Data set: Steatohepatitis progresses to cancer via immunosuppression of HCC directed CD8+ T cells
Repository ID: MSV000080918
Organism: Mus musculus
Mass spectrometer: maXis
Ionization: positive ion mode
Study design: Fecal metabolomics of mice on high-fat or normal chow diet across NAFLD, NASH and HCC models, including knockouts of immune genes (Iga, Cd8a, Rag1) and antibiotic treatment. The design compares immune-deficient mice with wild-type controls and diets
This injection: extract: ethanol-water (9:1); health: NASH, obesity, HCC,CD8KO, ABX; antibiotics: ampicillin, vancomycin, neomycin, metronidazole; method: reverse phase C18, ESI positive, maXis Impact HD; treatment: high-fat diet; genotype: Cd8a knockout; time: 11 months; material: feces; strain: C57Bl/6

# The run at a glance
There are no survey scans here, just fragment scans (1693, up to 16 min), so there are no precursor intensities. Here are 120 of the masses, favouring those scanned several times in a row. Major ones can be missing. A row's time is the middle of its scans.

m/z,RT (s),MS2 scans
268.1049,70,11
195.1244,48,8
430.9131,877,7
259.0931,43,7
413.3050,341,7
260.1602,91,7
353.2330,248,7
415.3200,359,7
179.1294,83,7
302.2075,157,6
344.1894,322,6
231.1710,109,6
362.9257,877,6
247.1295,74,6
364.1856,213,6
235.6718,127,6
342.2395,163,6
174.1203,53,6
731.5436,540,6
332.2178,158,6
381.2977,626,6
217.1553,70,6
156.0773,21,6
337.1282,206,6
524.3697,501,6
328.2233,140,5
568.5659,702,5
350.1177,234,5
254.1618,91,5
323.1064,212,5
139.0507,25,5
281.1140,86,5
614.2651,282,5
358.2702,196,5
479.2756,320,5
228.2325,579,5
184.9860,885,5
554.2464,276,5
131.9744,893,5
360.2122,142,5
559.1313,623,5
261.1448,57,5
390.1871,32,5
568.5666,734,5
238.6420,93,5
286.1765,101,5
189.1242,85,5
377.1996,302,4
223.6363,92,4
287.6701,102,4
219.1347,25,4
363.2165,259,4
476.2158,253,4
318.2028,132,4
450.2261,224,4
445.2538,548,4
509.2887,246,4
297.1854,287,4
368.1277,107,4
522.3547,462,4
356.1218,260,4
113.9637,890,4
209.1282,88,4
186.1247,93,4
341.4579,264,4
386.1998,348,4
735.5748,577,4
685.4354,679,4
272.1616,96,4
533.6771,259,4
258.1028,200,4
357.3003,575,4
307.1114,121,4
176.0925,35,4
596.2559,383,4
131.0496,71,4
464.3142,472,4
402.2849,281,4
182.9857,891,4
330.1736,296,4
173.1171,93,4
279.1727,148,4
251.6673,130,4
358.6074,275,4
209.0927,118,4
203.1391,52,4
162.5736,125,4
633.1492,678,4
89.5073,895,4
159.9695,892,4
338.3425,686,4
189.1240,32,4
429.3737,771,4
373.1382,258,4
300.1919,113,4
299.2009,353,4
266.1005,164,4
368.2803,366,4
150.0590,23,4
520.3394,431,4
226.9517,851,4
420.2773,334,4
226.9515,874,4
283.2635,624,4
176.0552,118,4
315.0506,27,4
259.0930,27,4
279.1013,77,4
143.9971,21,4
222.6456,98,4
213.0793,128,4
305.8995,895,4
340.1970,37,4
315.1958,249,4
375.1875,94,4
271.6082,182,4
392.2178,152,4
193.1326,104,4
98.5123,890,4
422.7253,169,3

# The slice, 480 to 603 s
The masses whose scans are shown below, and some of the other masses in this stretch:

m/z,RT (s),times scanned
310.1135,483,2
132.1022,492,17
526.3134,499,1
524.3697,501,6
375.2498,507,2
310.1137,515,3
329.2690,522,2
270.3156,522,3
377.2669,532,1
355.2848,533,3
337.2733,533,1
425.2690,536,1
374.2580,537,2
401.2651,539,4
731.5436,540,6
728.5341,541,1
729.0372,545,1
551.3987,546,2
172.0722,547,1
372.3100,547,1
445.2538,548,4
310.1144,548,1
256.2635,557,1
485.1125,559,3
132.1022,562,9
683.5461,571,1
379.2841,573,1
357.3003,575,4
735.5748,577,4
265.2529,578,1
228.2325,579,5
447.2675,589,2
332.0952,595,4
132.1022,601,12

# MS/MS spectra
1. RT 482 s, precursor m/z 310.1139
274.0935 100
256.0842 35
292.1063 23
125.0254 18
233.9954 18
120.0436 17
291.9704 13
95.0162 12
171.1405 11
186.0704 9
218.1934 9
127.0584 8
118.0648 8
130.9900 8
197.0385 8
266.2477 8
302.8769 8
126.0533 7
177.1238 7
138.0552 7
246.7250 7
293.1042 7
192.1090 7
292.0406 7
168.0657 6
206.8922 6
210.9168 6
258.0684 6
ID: Likely formula C11H19NO9 ([M+H]+, ion C11H20NO9+). Confidence 0.90.
Peak formulas, by exact mass:
  118.0648: C8H8N+
  120.0436: C7H6NO+
  126.0533: C6H8NO2+
  138.0552: C7H8NO2+
  168.0657: C8H10NO3+
  256.0842: C11H14NO6+
  274.0935: C11H16NO7+
Candidates for C11H19NO9 [M+H]+, with the chance of each:
  0.25 Aceneuramic acid, CC(=O)NC(C(O)CC(=O)C(=O)O)C(O)C(O)C(O)CO
  0.12 N-acetylneuraminate, CC(=O)NC1C(O)CC(O)(C(=O)O)OC1C(O)C(O)CO
  0.10 CC(=O)NC(C(O)C(O)CO)C1OC(O)(C(=O)O)CC1O
  0.53 none of these

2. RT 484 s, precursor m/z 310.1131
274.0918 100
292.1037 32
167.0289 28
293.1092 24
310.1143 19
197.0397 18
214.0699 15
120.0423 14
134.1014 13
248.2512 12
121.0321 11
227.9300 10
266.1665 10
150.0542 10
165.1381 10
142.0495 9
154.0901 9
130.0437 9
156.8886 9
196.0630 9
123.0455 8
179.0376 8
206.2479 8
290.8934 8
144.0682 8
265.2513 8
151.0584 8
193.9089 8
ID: Likely formula C11H19NO9 ([M+H]+, ion C11H20NO9+). Confidence 0.85.
Peak formulas, by exact mass:
  123.0455: C7H7O2+
  142.0495: C6H8NO3+
  150.0542: C8H8NO2+
  151.0584: C5H11O5+
  214.0699: C9H12NO5+
  274.0918: C11H16NO7+
  292.1037: C11H18NO8+
  310.1143: precursor
Candidates for C11H19NO9 [M+H]+, with the chance of each:
  0.14 CC(=O)NC1C(O)CC2(OC1C(O)C(O)CO)OC2(O)O
  0.12 N-acetylneuraminate, CC(=O)NC1C(O)CC(O)(C(=O)O)OC1C(O)C(O)CO
  0.11 CC(=O)NC(C(O)C(O)CO)C1OC(O)(C(=O)O)CC1O
  0.05 Aceneuramic acid, CC(=O)NC(C(O)CC(=O)C(=O)O)C(O)C(O)C(O)CO
  0.04 CC(=O)NC1C(O)CC(O)(C(=O)O)OC(C(O)CO)C1O
  0.54 none of these

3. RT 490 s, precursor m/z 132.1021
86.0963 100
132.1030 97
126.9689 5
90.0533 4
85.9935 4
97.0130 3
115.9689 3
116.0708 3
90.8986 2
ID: Likely formula C6H13NO2 ([M+H]+, ion C6H14NO2+). Confidence 0.98. Class: Carboxylic acids and derivatives.
Peak formulas, by exact mass:
  86.0963: C5H12N+
  90.0533: C3H8NO2+
  132.1030: precursor
Candidates for C6H13NO2 [M+H]+, with the chance of each:
  0.07 2-(propylamino)propanoic acid, CCCNC(C)C(=O)O
  0.07 Leucine, CC(C)CC(N)C(=O)O
  0.86 none of these

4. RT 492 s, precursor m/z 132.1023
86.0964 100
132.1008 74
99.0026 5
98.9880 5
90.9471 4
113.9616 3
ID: Likely formula C6H13NO2 ([M+H]+, ion C6H14NO2+). Confidence 0.95. Class: Carboxylic acids and derivatives.
Peak formulas, by exact mass:
  86.0964: C5H12N+
  132.1008: precursor

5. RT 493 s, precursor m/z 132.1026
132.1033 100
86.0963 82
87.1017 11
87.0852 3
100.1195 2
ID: Likely formula C6H13NO2 ([M+H]+, ion C6H14NO2+). Confidence 0.96. Class: Carboxylic acids and derivatives.
Peak formulas, by exact mass:
  86.0963: C5H12N+
  132.1033: precursor
Candidates for C6H13NO2 [M+H]+, with the chance of each:
  0.34 Leucine, CC(C)CC(N)C(=O)O
  0.66 none of these

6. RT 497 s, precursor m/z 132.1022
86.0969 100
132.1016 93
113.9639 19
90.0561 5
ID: Likely formula C6H13NO2 ([M+H]+, ion C6H14NO2+). Confidence 0.99. Class: Carboxylic acids and derivatives.
Peak formulas, by exact mass:
  86.0969: C5H12N+
  90.0561: C3H8NO2+
  132.1016: precursor
Candidates for C6H13NO2 [M+H]+, with the chance of each:
  0.50 Leucine, CC(C)CC(N)C(=O)O
  0.04 2-(propylamino)propanoic acid, CCCNC(C)C(=O)O
  0.04 2-(propan-2-ylamino)propanoic acid, CC(C)NC(C)C(=O)O
  0.42 none of these

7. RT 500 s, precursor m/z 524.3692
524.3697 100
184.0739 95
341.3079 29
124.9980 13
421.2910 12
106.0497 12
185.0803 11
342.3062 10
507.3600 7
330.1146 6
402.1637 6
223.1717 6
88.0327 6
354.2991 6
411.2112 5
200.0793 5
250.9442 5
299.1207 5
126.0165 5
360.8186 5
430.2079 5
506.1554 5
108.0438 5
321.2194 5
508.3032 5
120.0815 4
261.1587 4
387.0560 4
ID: Lipid: LPC 18:0 (C26H54NO7P, [M+H]+).
Peak formulas, by exact mass:
  106.0497: C3H8NO3+
  108.0438: C6H6NO+
  120.0815: C8H10N+
  124.9980: C2H6O4P+
  185.0803: C9H13O4+
  261.1587: C13H26O3P+
  321.2194: C16H34O4P+
  354.2991: C21H40NO3+
  421.2910: C25H42O3P+
  524.3697: precursor

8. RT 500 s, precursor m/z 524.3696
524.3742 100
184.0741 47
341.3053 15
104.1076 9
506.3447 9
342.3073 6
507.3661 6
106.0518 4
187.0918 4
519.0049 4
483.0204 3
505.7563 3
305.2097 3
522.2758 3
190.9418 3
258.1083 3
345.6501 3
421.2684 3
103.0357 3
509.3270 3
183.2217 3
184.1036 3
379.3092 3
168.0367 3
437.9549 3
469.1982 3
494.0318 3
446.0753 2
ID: LPC 18:0, C26H54NO7P, [M+H]+; lysophosphatidylcholine by its class-specific fragments.
Peak formulas, by exact mass:
  104.1076: C5H14NO+
  258.1083: C8H21NO6P+
  341.3053: C21H41O3+
  421.2684: C21H42O6P+
  524.3742: precursor

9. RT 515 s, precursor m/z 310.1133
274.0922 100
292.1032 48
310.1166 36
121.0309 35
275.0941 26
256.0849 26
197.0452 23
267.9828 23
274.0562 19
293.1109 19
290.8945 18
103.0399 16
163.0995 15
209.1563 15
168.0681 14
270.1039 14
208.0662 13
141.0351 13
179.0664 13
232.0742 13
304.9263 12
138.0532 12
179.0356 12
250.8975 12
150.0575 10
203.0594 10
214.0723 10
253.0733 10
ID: The ion is C11H20NO9+.

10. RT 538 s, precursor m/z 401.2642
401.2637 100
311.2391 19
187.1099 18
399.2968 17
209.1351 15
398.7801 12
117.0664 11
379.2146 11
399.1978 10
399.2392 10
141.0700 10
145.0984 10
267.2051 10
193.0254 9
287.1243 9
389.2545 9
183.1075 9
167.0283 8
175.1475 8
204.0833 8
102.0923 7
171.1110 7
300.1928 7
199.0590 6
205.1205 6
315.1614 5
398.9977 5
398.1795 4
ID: Best ion formula, uncertain: C23H38NaO4+. A better scan would help confirm this.

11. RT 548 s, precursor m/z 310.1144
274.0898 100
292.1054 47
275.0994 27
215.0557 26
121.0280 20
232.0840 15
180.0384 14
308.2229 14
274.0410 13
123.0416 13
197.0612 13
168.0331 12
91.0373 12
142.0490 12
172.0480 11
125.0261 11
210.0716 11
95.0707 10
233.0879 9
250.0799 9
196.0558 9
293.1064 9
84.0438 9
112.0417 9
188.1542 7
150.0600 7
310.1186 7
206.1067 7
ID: Likely formula C11H19NO9 ([M+H]+, ion C11H20NO9+). Confidence 0.89.
Peak formulas, by exact mass:
  84.0438: C4H6NO+
  91.0373: C3H7O3+
  121.0280: C7H5O2+
  142.0490: C6H8NO3+
  215.0557: C9H11O6+
  232.0840: C9H14NO6+
  274.0898: C11H16NO7+
  292.1054: C11H18NO8+
Candidates for C11H19NO9 [M+H]+, with the chance of each:
  0.34 Aceneuramic acid, CC(=O)NC(C(O)CC(=O)C(=O)O)C(O)C(O)C(O)CO
  0.12 CC(=O)NC(C(O)C(O)CO)C1OC(O)(C(=O)O)CC1O
  0.11 N-acetylneuraminate, CC(=O)NC1C(O)CC(O)(C(=O)O)OC1C(O)C(O)CO
  0.43 none of these

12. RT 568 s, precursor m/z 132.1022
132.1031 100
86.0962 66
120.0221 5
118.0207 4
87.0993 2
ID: Likely formula C6H13NO2 ([M+H]+, ion C6H14NO2+). Confidence 0.93. Class: Carboxylic acids and derivatives.
Peak formulas, by exact mass:
  86.0962: C5H12N+
  132.1031: precursor
Candidates for C6H13NO2 [M+H]+, with the chance of each:
  0.34 Leucine, CC(C)CC(N)C(=O)O
  0.66 none of these

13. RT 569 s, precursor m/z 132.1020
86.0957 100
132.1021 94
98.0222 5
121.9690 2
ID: Likely formula C6H13NO2 ([M+H]+, ion C6H14NO2+). Confidence 0.97. Class: Carboxylic acids and derivatives.
Peak formulas, by exact mass:
  86.0957: C5H12N+
  132.1021: precursor
Candidates for C6H13NO2 [M+H]+, with the chance of each:
  0.28 Leucine, CC(C)CC(N)C(=O)O
  0.07 Isoleucine, CCC(C)C(N)C(=O)O
  0.65 none of these

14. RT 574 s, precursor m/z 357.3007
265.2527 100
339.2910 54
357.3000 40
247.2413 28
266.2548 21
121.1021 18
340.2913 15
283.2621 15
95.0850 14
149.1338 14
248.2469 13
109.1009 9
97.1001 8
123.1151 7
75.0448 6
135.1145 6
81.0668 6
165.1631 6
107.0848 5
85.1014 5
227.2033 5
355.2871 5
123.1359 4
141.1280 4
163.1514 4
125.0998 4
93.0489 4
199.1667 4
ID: C21H40O4, [M+H]+: MG 18:1 or an isomer (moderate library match).
Peak formulas, by exact mass:
  75.0448: C3H7O2+
  85.1014: C6H13+
  95.0850: C7H11+
  97.1001: C7H13+
  107.0848: C8H11+
  109.1009: C8H13+
  121.1021: C9H13+
  123.1151: C9H15+
  149.1338: C11H17+
  165.1631: C12H21+
  247.2413: C18H31+
  265.2527: C18H33O+
  283.2621: C18H35O2+
  339.2910: C21H39O3+
  357.3000: precursor

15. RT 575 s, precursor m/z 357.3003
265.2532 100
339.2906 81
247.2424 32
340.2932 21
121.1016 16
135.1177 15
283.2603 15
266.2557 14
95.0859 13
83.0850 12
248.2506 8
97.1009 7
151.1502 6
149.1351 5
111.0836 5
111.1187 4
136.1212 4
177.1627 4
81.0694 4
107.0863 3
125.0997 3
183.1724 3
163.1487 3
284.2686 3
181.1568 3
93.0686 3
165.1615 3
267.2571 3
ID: [M+H]+ of C21H40O4. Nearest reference: MG 18:1; the fit is partial.
Peak formulas, by exact mass:
  81.0694: C6H9+
  83.0850: C6H11+
  93.0686: C7H9+
  95.0859: C7H11+
  97.1009: C7H13+
  107.0863: C8H11+
  121.1016: C9H13+
  135.1177: C10H15+
  163.1487: C12H19+
  177.1627: C13H21+
  247.2424: C18H31+
  265.2532: C18H33O+
  283.2603: C18H35O2+
  339.2906: C21H39O3+

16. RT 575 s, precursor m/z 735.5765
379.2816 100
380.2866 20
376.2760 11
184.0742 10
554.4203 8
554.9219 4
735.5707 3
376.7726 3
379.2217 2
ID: Elutes with scan 14, and the two masses fit one molecule, C21H40O4, as [M+H]+ there and [2M+Na]+ here. The ion is then C42H80NaO8+.

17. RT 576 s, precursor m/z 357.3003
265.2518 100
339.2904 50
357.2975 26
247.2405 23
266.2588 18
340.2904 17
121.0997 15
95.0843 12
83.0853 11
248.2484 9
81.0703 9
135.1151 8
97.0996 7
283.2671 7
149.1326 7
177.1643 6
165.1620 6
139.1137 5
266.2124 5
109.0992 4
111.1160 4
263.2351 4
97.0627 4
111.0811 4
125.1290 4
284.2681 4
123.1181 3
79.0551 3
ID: Level 3: C21H40O4 | [M+H]+ | MG 18:1 or isomer. Class: monoacylglycerol.
Peak formulas, by exact mass:
  79.0551: C6H7+
  81.0703: C6H9+
  83.0853: C6H11+
  95.0843: C7H11+
  97.0996: C7H13+
  111.0811: C7H11O+
  111.1160: C8H15+
  121.0997: C9H13+
  123.1181: C9H15+
  135.1151: C10H15+
  149.1326: C11H17+
  165.1620: C12H21+
  177.1643: C13H21+
  247.2405: C18H31+
  265.2518: C18H33O+
  339.2904: C21H39O3+
  357.2975: precursor

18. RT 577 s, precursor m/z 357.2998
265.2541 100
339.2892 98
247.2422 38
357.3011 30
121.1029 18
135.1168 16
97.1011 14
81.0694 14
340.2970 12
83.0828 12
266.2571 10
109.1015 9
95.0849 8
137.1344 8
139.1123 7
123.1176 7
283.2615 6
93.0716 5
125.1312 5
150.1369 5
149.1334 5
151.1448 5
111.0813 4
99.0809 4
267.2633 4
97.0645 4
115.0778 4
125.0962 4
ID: Lipid MG 18:1 (C21H40O4, [M+H]+); chains and positions are not fixed. Confidence 0.93.
Peak formulas, by exact mass:
  81.0694: C6H9+
  95.0849: C7H11+
  97.0645: C6H9O+
  97.1011: C7H13+
  99.0809: C6H11O+
  109.1015: C8H13+
  111.0813: C7H11O+
  121.1029: C9H13+
  123.1176: C9H15+
  125.1312: C9H17+
  135.1168: C10H15+
  139.1123: C9H15O+
  149.1334: C11H17+
  247.2422: C18H31+
  265.2541: C18H33O+
  283.2615: C18H35O2+
  339.2892: C21H39O3+
  357.3011: precursor

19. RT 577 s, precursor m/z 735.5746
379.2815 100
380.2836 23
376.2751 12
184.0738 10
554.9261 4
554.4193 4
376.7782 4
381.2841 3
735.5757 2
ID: Appears at about the same time as scan 18, and the two masses fit one molecule, C21H40O4, as [M+H]+ there and [2M+Na]+ here. The ion is then C42H80NaO8+.

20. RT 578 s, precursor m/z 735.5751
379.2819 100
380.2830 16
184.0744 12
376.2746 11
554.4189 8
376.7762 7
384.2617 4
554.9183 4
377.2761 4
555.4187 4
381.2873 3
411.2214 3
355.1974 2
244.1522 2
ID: Elutes with scan 18, and together they fit one molecule, C21H40O4, as [M+H]+ there and [2M+Na]+ here. That would make the ion C42H80NaO8+.

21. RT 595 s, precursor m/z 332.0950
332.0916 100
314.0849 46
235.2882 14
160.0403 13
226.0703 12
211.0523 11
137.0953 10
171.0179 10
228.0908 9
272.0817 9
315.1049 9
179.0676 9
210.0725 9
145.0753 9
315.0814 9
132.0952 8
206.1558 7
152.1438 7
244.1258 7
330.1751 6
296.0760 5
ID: The ion is C11H19NNaO9+. Confidence 0.95.
Peak formulas, by exact mass:
  160.0403: C9H6NO2+
  179.0676: C8H12NaO3+
  210.0725: C8H13NNaO4+
  314.0849: C11H17NNaO8+
  332.0916: precursor
Candidates for C11H19NO9 [M+Na]+, with the chance of each:
  0.34 N-acetylneuraminate, CC(=O)NC1C(O)CC(O)(C(=O)O)OC1C(O)C(O)CO
  0.05 CC(=O)C1C(O)C(N)C(C(O)C(O)CO)OC1(O)C(=O)O
  0.04 O=C(O)CCC(NCC(=O)C(O)C(O)C(O)CO)C(=O)O
  0.57 none of these

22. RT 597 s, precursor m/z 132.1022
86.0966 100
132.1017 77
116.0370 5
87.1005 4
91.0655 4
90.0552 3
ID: Likely formula C6H13NO2 ([M+H]+, ion C6H14NO2+). Confidence 0.99. Class: Carboxylic acids and derivatives.
Peak formulas, by exact mass:
  86.0966: C5H12N+
  132.1017: precursor
Candidates for C6H13NO2 [M+H]+, with the chance of each:
  0.07 2-(propylamino)propanoic acid, CCCNC(C)C(=O)O
  0.07 Leucine, CC(C)CC(N)C(=O)O
  0.86 none of these

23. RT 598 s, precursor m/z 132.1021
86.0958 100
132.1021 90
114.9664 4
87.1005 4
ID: Likely formula C6H13NO2 ([M+H]+, ion C6H14NO2+). Confidence 0.91. Class: Carboxylic acids and derivatives.
Peak formulas, by exact mass:
  86.0958: C5H12N+
  132.1021: precursor
Candidates for C6H13NO2 [M+H]+, with the chance of each:
  0.34 Isoleucine, CCC(C)C(N)C(=O)O
  0.05 Leucine, CC(C)CC(N)C(=O)O
  0.61 none of these

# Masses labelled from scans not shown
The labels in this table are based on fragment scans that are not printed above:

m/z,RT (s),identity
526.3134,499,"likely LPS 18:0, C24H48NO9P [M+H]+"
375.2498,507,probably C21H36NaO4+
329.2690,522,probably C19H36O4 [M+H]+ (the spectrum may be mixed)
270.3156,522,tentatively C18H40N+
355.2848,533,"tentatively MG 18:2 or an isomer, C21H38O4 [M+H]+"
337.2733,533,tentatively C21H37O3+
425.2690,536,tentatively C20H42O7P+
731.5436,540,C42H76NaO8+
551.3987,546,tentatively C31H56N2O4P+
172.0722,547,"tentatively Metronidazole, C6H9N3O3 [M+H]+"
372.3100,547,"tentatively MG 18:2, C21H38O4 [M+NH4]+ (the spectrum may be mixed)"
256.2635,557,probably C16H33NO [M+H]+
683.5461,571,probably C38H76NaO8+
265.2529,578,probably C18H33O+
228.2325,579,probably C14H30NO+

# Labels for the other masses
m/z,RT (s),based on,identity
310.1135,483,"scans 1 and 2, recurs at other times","probably C11H19NO9 [M+H]+ (perhaps background, or a peak's tail)"
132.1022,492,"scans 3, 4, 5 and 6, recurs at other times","probably C6H13NO2 [M+H]+ (perhaps background, or a peak's tail)"
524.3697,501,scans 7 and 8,"LPC 18:0, C26H54NO7P [M+H]+"
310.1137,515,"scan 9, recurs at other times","probably C11H20NO9+ (perhaps background, or a peak's tail)"
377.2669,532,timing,probably [M+Na]+ of the molecule that gives 355.2848 (tentatively MG 18:2 or an isomer)
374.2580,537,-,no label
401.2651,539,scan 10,tentatively C23H38NaO4+
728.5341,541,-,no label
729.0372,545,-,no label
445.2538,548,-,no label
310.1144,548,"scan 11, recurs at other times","probably C11H19NO9 [M+H]+ (perhaps background, or a peak's tail)"
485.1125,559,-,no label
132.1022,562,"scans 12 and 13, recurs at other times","probably C6H13NO2 [M+H]+ (perhaps background, or a peak's tail)"
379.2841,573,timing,probably [M+Na]+ of the molecule that gives 357.3003 (MG 18:1)
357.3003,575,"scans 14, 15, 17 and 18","MG 18:1, C21H40O4 [M+H]+"
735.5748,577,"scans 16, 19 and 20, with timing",probably [2M+Na]+ of the molecule that gives 357.3003 (MG 18:1)
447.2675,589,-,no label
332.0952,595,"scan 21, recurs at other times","C11H19NNaO9+ (perhaps background, or a peak's tail)"
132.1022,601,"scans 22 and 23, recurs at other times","probably C6H13NO2 [M+H]+ (perhaps background, or a peak's tail)"

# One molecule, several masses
- At 533 s, 2 masses probably come from one molecule, tentatively MG 18:2 or an isomer (C21H38O4): 355.2848 [M+H]+ and 377.2669 [M+Na]+.
- At 575 s, 3 masses probably come from one molecule, MG 18:1 (C21H40O4): 357.3003 [M+H]+, 379.2841 [M+Na]+ and 735.5748 [2M+Na]+.